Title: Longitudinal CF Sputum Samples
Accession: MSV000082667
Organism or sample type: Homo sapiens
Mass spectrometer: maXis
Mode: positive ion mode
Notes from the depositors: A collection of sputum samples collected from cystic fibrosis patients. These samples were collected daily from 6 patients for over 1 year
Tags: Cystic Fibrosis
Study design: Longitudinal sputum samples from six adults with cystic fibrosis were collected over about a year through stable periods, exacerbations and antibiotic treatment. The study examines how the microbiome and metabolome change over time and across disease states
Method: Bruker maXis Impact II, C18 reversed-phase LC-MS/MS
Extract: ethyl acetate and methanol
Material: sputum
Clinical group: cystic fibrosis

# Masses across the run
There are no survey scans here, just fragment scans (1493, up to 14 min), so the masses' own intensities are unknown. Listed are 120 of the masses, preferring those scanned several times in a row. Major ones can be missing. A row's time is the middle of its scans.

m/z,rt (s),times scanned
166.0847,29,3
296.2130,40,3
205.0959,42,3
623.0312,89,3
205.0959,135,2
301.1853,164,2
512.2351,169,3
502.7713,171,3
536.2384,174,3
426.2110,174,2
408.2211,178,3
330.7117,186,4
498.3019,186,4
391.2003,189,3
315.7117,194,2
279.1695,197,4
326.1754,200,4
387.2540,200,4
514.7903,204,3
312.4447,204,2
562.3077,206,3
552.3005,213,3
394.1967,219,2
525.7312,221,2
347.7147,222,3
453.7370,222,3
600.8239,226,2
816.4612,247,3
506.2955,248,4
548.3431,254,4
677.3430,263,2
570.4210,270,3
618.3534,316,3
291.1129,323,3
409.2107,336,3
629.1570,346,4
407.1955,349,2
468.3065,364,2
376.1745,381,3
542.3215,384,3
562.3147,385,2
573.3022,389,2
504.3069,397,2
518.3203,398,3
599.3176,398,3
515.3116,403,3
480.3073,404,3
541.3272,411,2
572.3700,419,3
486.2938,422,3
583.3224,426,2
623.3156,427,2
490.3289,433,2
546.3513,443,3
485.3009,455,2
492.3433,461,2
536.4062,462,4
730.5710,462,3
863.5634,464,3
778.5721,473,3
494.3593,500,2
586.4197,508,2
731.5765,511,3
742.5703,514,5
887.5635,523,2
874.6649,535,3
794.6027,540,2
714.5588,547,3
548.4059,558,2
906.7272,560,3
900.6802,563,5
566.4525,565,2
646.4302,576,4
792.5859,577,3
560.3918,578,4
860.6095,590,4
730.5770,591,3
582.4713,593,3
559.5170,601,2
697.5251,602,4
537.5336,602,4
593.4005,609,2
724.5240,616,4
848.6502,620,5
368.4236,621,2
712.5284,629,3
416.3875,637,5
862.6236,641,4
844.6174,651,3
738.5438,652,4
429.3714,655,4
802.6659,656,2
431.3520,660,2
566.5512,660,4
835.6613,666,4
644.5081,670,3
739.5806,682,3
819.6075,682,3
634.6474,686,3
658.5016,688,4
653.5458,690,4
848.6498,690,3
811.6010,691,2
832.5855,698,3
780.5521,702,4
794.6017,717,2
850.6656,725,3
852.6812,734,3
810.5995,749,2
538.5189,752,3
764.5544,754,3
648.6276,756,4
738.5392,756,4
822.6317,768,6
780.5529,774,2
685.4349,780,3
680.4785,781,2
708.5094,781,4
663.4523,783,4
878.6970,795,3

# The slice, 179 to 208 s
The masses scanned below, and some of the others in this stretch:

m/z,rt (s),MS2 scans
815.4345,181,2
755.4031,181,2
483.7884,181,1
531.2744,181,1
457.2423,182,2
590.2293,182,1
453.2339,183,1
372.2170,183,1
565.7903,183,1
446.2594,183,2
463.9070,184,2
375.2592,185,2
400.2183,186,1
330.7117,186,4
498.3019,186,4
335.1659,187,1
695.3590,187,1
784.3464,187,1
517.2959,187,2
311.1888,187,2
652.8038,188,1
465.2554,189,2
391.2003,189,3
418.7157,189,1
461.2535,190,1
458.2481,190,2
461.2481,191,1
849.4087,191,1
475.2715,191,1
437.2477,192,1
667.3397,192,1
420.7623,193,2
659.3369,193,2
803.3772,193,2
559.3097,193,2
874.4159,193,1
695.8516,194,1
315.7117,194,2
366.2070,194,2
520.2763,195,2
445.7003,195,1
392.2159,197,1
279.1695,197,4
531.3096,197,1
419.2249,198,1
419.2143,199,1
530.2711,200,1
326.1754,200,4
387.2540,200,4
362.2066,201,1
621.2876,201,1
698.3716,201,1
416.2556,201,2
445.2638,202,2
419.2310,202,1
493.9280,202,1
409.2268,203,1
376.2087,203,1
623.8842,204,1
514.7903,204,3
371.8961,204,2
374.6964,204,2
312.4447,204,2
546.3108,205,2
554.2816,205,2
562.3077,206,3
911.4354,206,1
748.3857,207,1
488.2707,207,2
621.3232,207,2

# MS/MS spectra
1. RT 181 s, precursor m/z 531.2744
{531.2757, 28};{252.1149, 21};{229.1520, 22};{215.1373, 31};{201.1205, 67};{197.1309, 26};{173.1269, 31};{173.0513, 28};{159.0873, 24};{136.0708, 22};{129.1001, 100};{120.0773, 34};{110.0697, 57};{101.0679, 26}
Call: No confident match or formula.

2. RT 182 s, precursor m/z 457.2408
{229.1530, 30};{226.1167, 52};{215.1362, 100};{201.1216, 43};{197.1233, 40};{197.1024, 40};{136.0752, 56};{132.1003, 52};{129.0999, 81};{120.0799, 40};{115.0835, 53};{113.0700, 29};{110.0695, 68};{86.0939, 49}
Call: Fragments with one fitting formula: 136.0752 C8H10NO+, 120.0799 C8H10N+, 113.0700 C5H9N2O+. Often a marker: 136.0752 (tyrosine immonium), 120.0799 (phenylalanine immonium); isomers are possible.

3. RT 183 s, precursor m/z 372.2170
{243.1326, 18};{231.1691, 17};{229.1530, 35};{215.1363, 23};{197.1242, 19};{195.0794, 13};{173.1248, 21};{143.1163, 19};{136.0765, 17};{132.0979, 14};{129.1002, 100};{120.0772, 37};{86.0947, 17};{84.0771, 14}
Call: Fragments with one fitting formula: 86.0947 C5H12N+. Often a marker: 86.0947 (leucine or isoleucine immonium); isomers are possible.

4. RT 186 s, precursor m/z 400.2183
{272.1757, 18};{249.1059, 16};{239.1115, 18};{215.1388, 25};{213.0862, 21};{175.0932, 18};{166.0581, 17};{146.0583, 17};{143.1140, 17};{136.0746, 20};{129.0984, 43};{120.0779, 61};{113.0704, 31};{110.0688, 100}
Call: Fragments with one fitting formula: 113.0704 C5H9N2O+.

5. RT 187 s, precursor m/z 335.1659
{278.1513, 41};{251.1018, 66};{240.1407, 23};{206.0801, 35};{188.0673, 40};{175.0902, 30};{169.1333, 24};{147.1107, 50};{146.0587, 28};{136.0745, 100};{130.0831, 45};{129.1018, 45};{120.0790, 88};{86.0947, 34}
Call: Fragments with one fitting formula: 147.1107 C6H15N2O2+, 129.1018 C6H13N2O+, 86.0947 C5H12N+. Often a marker: 86.0947 (leucine or isoleucine immonium); isomers are possible.

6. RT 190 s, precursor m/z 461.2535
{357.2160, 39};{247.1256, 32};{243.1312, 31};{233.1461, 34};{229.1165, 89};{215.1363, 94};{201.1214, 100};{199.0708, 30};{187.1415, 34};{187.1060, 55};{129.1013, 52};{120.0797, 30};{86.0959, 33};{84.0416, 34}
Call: Fragments with one fitting formula: 120.0797 C8H10N+, 86.0959 C5H12N+. Often a marker: 120.0797 (phenylalanine immonium), 86.0959 (leucine or isoleucine immonium); isomers are possible.

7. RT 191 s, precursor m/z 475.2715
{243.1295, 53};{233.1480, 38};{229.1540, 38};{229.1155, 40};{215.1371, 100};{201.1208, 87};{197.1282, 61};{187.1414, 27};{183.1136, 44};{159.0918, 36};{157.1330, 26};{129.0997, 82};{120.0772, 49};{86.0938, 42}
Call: Fragments with one fitting formula: 157.1330 C8H17N2O+.

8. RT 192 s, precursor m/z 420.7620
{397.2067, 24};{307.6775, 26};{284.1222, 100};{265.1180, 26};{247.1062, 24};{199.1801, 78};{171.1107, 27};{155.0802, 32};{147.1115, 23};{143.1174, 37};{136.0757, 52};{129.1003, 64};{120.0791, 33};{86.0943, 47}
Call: Fragments with one fitting formula: 143.1174 C7H15N2O+, 136.0757 C8H10NO+. Often a marker: 136.0757 (tyrosine immonium); isomers are possible.

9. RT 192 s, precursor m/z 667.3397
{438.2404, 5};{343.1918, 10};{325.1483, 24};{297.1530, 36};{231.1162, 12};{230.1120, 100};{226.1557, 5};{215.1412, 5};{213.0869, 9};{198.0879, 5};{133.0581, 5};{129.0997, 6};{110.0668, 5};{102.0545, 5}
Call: Ion formula probably C29H47N8O10+. (p = 0.54).
Peak assignments:
- 102.0545 C4H8NO2+
- 213.0869 C10H9N6+
- 215.1412 C15H19O+
- 226.1557 C16H20N+

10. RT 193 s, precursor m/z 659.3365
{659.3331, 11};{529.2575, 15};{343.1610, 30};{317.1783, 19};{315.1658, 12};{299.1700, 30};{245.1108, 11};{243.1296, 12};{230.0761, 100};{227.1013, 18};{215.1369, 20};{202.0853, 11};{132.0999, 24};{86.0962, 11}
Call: Fragments with one fitting formula: 86.0962 C5H12N+.

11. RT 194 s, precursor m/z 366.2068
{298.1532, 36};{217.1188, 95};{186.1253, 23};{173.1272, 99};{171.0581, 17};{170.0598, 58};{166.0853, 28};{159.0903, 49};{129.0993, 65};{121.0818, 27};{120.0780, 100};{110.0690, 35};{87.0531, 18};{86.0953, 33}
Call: Ion formula probably C14H33NNaO8+. This ion alone may not settle the call.

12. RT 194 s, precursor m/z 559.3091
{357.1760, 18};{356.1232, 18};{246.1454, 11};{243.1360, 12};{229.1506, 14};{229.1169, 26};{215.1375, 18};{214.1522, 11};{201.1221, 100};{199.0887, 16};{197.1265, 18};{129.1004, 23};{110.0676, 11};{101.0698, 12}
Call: Ion formula probably C24H43N6O9+. A better scan would help confirm this. (p = 0.56).
Peak assignments:
- 101.0698 C4H9N2O+
- 129.1004 C6H13N2O+
- 197.1265 C10H17N2O2+
- 201.1221 C9H17N2O3+
- 214.1522 C10H20N3O2+
- 215.1375 C10H19N2O3+
- 243.1360 C16H19O2+

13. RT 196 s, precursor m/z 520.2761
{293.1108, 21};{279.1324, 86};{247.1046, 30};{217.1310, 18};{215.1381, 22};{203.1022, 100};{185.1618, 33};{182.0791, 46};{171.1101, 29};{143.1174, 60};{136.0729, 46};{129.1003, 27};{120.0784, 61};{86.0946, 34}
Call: Ion formula probably C25H38N5O7+. A better scan would help confirm this. (p = 0.62).
Peak assignments:
- 86.0946 C5H12N+
- 129.1003 C6H13N2O+
- 143.1174 C7H15N2O+
- 182.0791 C9H12NO3+
- 203.1022 C8H15N2O4+
- 215.1381 C10H19N2O3+
- 217.1310 C13H17N2O+
- 247.1046 C13H15N2O3+
- 279.1324 C14H19N2O4+
- 293.1108 C14H17N2O5+

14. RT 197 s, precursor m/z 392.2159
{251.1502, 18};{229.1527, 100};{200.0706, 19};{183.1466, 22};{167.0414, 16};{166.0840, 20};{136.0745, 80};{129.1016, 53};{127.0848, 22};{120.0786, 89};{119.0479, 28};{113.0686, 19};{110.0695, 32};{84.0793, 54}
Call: Likely formula C20H29N3O5 ([M+H]+, ion C20H30N3O5+). (p = 0.80).
Peak assignments:
- 84.0793 C5H10N+
- 110.0695 C5H8N3+
- 119.0479 C8H7O+
- 127.0848 C6H11N2O+
- 129.1016 C6H13N2O+
- 136.0745 C8H10NO+
- 166.0840 C9H12NO2+
- 183.1466 C10H19N2O+
- 229.1527 C11H21N2O3+
- 251.1502 C14H21NO3+•
Possible structures for C20H29N3O5 [M+H]+ (probability):
- Tyr-Pro-Ile, CCC(C)C(NC(=O)C1CCCN1C(=O)C(N)Cc1ccc(O)cc1)C(=O)O, p=0.05
- Tyr-Ile-Pro, CCC(C)C(NC(=O)C(N)Cc1ccc(O)cc1)C(=O)N1CCCC1C(=O)O, p=0.04
- Tyr-Leu-Pro, CC(C)CC(NC(=O)C(N)Cc1ccc(O)cc1)C(=O)N1CCCC1C(=O)O, p=0.03
- something else, p=0.88

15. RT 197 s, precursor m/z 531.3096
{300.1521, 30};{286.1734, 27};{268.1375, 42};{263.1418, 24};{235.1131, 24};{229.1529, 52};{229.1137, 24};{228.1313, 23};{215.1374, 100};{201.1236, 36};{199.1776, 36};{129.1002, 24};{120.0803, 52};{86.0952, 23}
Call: Fragments with one fitting formula: 120.0803 C8H10N+, 86.0952 C5H12N+. Often a marker: 120.0803 (phenylalanine immonium), 86.0952 (leucine or isoleucine immonium); isomers are possible.

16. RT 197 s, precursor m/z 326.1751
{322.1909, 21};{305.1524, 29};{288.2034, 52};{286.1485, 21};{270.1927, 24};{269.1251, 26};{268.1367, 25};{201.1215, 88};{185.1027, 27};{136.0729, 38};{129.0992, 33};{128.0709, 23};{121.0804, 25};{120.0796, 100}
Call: Fragments with one fitting formula: 120.0796 C8H10N+. Often a marker: 120.0796 (phenylalanine immonium); isomers are possible.

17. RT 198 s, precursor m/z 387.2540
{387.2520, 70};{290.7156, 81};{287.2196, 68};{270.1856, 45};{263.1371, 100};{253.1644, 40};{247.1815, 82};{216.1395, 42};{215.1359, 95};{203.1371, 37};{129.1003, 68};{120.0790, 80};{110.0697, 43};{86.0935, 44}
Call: Not annotated.

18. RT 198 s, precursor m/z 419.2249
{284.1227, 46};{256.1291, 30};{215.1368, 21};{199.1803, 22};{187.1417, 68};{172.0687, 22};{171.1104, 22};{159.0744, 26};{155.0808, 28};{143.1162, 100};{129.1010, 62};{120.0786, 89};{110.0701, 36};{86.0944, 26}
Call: Unknown.

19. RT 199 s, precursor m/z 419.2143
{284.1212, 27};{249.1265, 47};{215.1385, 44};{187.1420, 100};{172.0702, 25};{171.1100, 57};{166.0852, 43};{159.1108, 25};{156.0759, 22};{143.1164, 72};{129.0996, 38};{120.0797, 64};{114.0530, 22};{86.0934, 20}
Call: Fragments with one fitting formula: 120.0797 C8H10N+. Often a marker: 120.0797 (phenylalanine immonium); isomers are possible.

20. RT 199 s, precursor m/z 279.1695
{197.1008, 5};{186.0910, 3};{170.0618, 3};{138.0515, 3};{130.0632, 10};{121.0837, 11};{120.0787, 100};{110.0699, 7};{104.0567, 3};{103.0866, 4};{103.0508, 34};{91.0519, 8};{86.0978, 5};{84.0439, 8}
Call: Likely formula C15H22N2O3 ([M+H]+, ion C15H23N2O3+). (p = 0.82). Class: Carboxylic acids and derivatives. A better scan would help confirm this.
Peak assignments:
- 84.0439 C4H6NO+
- 103.0866 C4H11N2O+
- 120.0787 C8H10N+
- 130.0632 C9H8N+
Possible structures for C15H22N2O3 [M+H]+ (probability):
- H-Phe-Leu-OH, CC(C)CC(NC(=O)C(N)Cc1ccccc1)C(=O)O, p=0.13
- Phenylalanylisoleucine, CCC(C)C(NC(=O)C(N)Cc1ccccc1)C(=O)O, p=0.04
- something else, p=0.83

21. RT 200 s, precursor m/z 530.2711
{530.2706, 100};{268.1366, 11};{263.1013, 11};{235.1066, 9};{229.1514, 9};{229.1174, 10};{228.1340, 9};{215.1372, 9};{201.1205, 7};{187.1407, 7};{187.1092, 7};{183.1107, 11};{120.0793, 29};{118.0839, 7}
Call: Fragments with one fitting formula: 120.0793 C8H10N+. Often a marker: 120.0793 (phenylalanine immonium); isomers are possible.

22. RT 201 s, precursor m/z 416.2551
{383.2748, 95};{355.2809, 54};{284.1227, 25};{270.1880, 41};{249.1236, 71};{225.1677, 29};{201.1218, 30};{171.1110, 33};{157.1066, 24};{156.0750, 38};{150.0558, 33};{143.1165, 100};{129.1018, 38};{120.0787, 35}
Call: Fragments with one fitting formula: 157.1066 C6H13N4O+, 156.0750 C6H10N3O2+, 129.1018 C6H13N2O+.

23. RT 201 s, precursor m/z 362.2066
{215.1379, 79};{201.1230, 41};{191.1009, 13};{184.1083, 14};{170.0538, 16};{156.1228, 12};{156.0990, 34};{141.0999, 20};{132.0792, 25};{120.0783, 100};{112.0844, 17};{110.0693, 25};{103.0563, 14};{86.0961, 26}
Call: Likely formula C19H27N3O4 ([M+H]+, ion C19H28N3O4+). (p = 0.80).
Peak assignments:
- 86.0961 C5H12N+
- 110.0693 C5H8N3+
- 132.0792 C9H10N+
- 141.0999 C7H13N2O+
- 170.0538 C6H8N3O3+
- 191.1009 C7H15N2O4+
- 201.1230 C9H17N2O3+
- 215.1379 C10H19N2O3+
Possible structures for C19H27N3O4 [M+H]+ (probability):
- Phe-Pro-Val, CC(C)C(NC(=O)C1CCCN1C(=O)C(N)Cc1ccccc1)C(=O)O, p=0.15
- something else, p=0.85

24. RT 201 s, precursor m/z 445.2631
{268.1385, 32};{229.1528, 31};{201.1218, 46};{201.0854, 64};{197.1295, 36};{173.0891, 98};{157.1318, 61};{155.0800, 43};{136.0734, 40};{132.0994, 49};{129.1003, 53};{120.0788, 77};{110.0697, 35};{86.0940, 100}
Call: Likely formula C20H36N4O7 ([M+H]+, ion C20H37N4O7+). A better scan would help confirm this. (p = 0.86).
Peak assignments:
- 110.0697 C5H8N3+
- 120.0788 C8H10N+
- 129.1003 C6H13N2O+
- 155.0800 C7H11N2O2+
- 157.1318 C8H17N2O+
- 197.1295 C15H17+
- 201.0854 C8H13N2O4+
- 201.1218 C9H17N2O3+
- 229.1528 C11H21N2O3+
- 268.1385 C10H22NO7+

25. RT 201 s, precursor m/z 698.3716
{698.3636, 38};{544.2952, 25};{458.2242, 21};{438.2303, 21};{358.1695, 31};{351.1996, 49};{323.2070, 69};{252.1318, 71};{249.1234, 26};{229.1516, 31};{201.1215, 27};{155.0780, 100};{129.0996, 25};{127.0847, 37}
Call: Ion formula probably C31H52N7O11+. A better scan would help confirm this. (p = 0.73).
Peak assignments:
- 127.0847 C6H11N2O+
- 155.0780 C5H9N5O+•
- 201.1215 C9H17N2O3+
- 249.1234 C16H15N3+•
- 252.1318 C12H18N3O3+
- 458.2242 C24H32N3O6+
- 698.3636 C31H52N7O11+ precursor

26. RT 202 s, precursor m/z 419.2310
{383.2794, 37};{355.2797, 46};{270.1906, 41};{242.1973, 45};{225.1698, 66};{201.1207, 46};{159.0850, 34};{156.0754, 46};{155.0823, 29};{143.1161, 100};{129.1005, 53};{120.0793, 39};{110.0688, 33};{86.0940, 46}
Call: Fragments with one fitting formula: 120.0793 C8H10N+. Often a marker: 120.0793 (phenylalanine immonium); isomers are possible.

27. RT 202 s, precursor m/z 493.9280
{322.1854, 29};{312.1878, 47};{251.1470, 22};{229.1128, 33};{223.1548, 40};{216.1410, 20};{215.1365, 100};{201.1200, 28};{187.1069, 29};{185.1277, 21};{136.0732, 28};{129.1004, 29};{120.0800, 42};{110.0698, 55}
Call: Fragments with one fitting formula: 120.0800 C8H10N+, 110.0698 C5H8N3+. Often a marker: 120.0800 (phenylalanine immonium), 110.0698 (histidine immonium); isomers are possible.

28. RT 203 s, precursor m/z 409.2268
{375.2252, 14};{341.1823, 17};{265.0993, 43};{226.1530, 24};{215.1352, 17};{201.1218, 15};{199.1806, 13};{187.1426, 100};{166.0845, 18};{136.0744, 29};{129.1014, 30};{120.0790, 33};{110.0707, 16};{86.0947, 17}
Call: Fragments with one fitting formula: 86.0947 C5H12N+. Often a marker: 86.0947 (leucine or isoleucine immonium); isomers are possible.

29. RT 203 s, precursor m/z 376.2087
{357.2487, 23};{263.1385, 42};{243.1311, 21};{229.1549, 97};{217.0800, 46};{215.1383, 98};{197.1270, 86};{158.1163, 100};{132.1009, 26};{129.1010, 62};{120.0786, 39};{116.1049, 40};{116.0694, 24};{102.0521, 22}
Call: Fragments with one fitting formula: 116.0694 C5H10NO2+.

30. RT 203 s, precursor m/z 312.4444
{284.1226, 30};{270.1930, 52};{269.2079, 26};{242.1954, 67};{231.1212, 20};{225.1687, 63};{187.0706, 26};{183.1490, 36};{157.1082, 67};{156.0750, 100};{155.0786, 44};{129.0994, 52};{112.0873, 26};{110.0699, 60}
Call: Fragments with one fitting formula: 110.0699 C5H8N3+. Often a marker: 110.0699 (histidine immonium); isomers are possible.

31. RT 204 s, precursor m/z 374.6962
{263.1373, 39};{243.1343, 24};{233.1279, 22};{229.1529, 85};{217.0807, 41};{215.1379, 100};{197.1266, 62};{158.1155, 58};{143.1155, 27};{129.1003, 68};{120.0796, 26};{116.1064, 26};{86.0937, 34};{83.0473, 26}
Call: Fragments with one fitting formula: 120.0796 C8H10N+, 116.1064 C6H14NO+. Often a marker: 120.0796 (phenylalanine immonium); isomers are possible.

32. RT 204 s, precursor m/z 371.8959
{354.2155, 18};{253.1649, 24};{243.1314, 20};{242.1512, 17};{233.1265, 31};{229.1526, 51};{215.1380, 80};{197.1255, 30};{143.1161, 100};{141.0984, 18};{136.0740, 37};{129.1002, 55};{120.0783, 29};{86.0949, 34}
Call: Fragments with one fitting formula: 86.0949 C5H12N+. Often a marker: 86.0949 (leucine or isoleucine immonium); isomers are possible.

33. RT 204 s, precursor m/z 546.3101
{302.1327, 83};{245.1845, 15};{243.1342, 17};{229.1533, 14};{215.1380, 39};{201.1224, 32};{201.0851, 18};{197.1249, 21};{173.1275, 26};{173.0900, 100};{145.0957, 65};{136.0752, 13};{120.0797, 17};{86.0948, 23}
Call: Ion formula probably C24H44N5O9+. (p = 0.65).
Peak assignments:
- 86.0948 C5H12N+
- 120.0797 C8H10N+
- 136.0752 C8H10NO+
- 145.0957 C6H13N2O2+
- 173.0900 C7H13N2O3+
- 173.1275 C8H17N2O2+
- 197.1249 C8H15N5O+•
- 201.0851 C8H13N2O4+
- 201.1224 C9H17N2O3+
- 215.1380 C10H19N2O3+
- 229.1533 C11H21N2O3+
- 245.1845 C12H25N2O3+
- 302.1327 C12H20N3O6+

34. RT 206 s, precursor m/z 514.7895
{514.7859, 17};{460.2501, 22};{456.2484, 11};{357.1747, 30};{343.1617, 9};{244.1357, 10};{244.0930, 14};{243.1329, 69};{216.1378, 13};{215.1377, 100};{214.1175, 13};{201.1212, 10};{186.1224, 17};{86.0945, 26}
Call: No confident match or formula.

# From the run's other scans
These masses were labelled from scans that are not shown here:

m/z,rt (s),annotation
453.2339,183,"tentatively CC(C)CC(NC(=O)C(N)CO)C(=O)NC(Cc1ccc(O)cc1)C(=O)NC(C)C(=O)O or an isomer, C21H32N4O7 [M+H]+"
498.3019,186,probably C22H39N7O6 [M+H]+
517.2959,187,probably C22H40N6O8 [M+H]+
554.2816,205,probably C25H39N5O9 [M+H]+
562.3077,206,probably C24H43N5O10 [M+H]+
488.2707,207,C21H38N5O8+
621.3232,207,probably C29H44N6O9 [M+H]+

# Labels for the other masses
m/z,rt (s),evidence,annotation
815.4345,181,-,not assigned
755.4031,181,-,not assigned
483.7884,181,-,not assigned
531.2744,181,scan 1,not assigned
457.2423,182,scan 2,not assigned
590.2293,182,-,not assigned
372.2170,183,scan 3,not assigned
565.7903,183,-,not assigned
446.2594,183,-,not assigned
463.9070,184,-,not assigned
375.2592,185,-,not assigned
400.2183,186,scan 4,not assigned
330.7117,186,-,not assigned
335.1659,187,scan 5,not assigned
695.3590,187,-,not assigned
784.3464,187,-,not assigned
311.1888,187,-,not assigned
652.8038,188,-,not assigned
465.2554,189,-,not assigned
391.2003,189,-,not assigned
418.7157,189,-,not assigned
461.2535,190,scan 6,not assigned
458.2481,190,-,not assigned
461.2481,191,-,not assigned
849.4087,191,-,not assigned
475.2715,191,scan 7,not assigned
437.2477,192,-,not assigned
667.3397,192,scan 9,tentatively C29H47N8O10+
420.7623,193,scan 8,not assigned
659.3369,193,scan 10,not assigned
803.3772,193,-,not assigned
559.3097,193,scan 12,tentatively C24H43N6O9+
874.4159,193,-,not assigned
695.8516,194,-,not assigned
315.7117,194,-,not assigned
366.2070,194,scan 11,tentatively C14H33NNaO8+
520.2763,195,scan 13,tentatively C25H38N5O7+
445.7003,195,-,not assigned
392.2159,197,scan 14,probably C20H29N3O5 [M+H]+
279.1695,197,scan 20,probably C15H22N2O3 [M+H]+
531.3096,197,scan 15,not assigned
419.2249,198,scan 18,not assigned
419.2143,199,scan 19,not assigned
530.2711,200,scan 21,not assigned
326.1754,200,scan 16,not assigned
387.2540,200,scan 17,not assigned
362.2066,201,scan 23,probably C19H27N3O4 [M+H]+
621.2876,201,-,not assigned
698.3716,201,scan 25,tentatively C31H52N7O11+
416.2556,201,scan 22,not assigned
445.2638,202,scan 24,probably C20H36N4O7 [M+H]+
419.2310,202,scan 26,not assigned
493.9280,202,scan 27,not assigned
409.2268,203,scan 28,not assigned
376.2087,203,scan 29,not assigned
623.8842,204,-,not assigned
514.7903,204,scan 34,not assigned
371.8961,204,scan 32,not assigned
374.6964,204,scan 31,not assigned
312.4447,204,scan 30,not assigned
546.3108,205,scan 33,tentatively C24H44N5O9+
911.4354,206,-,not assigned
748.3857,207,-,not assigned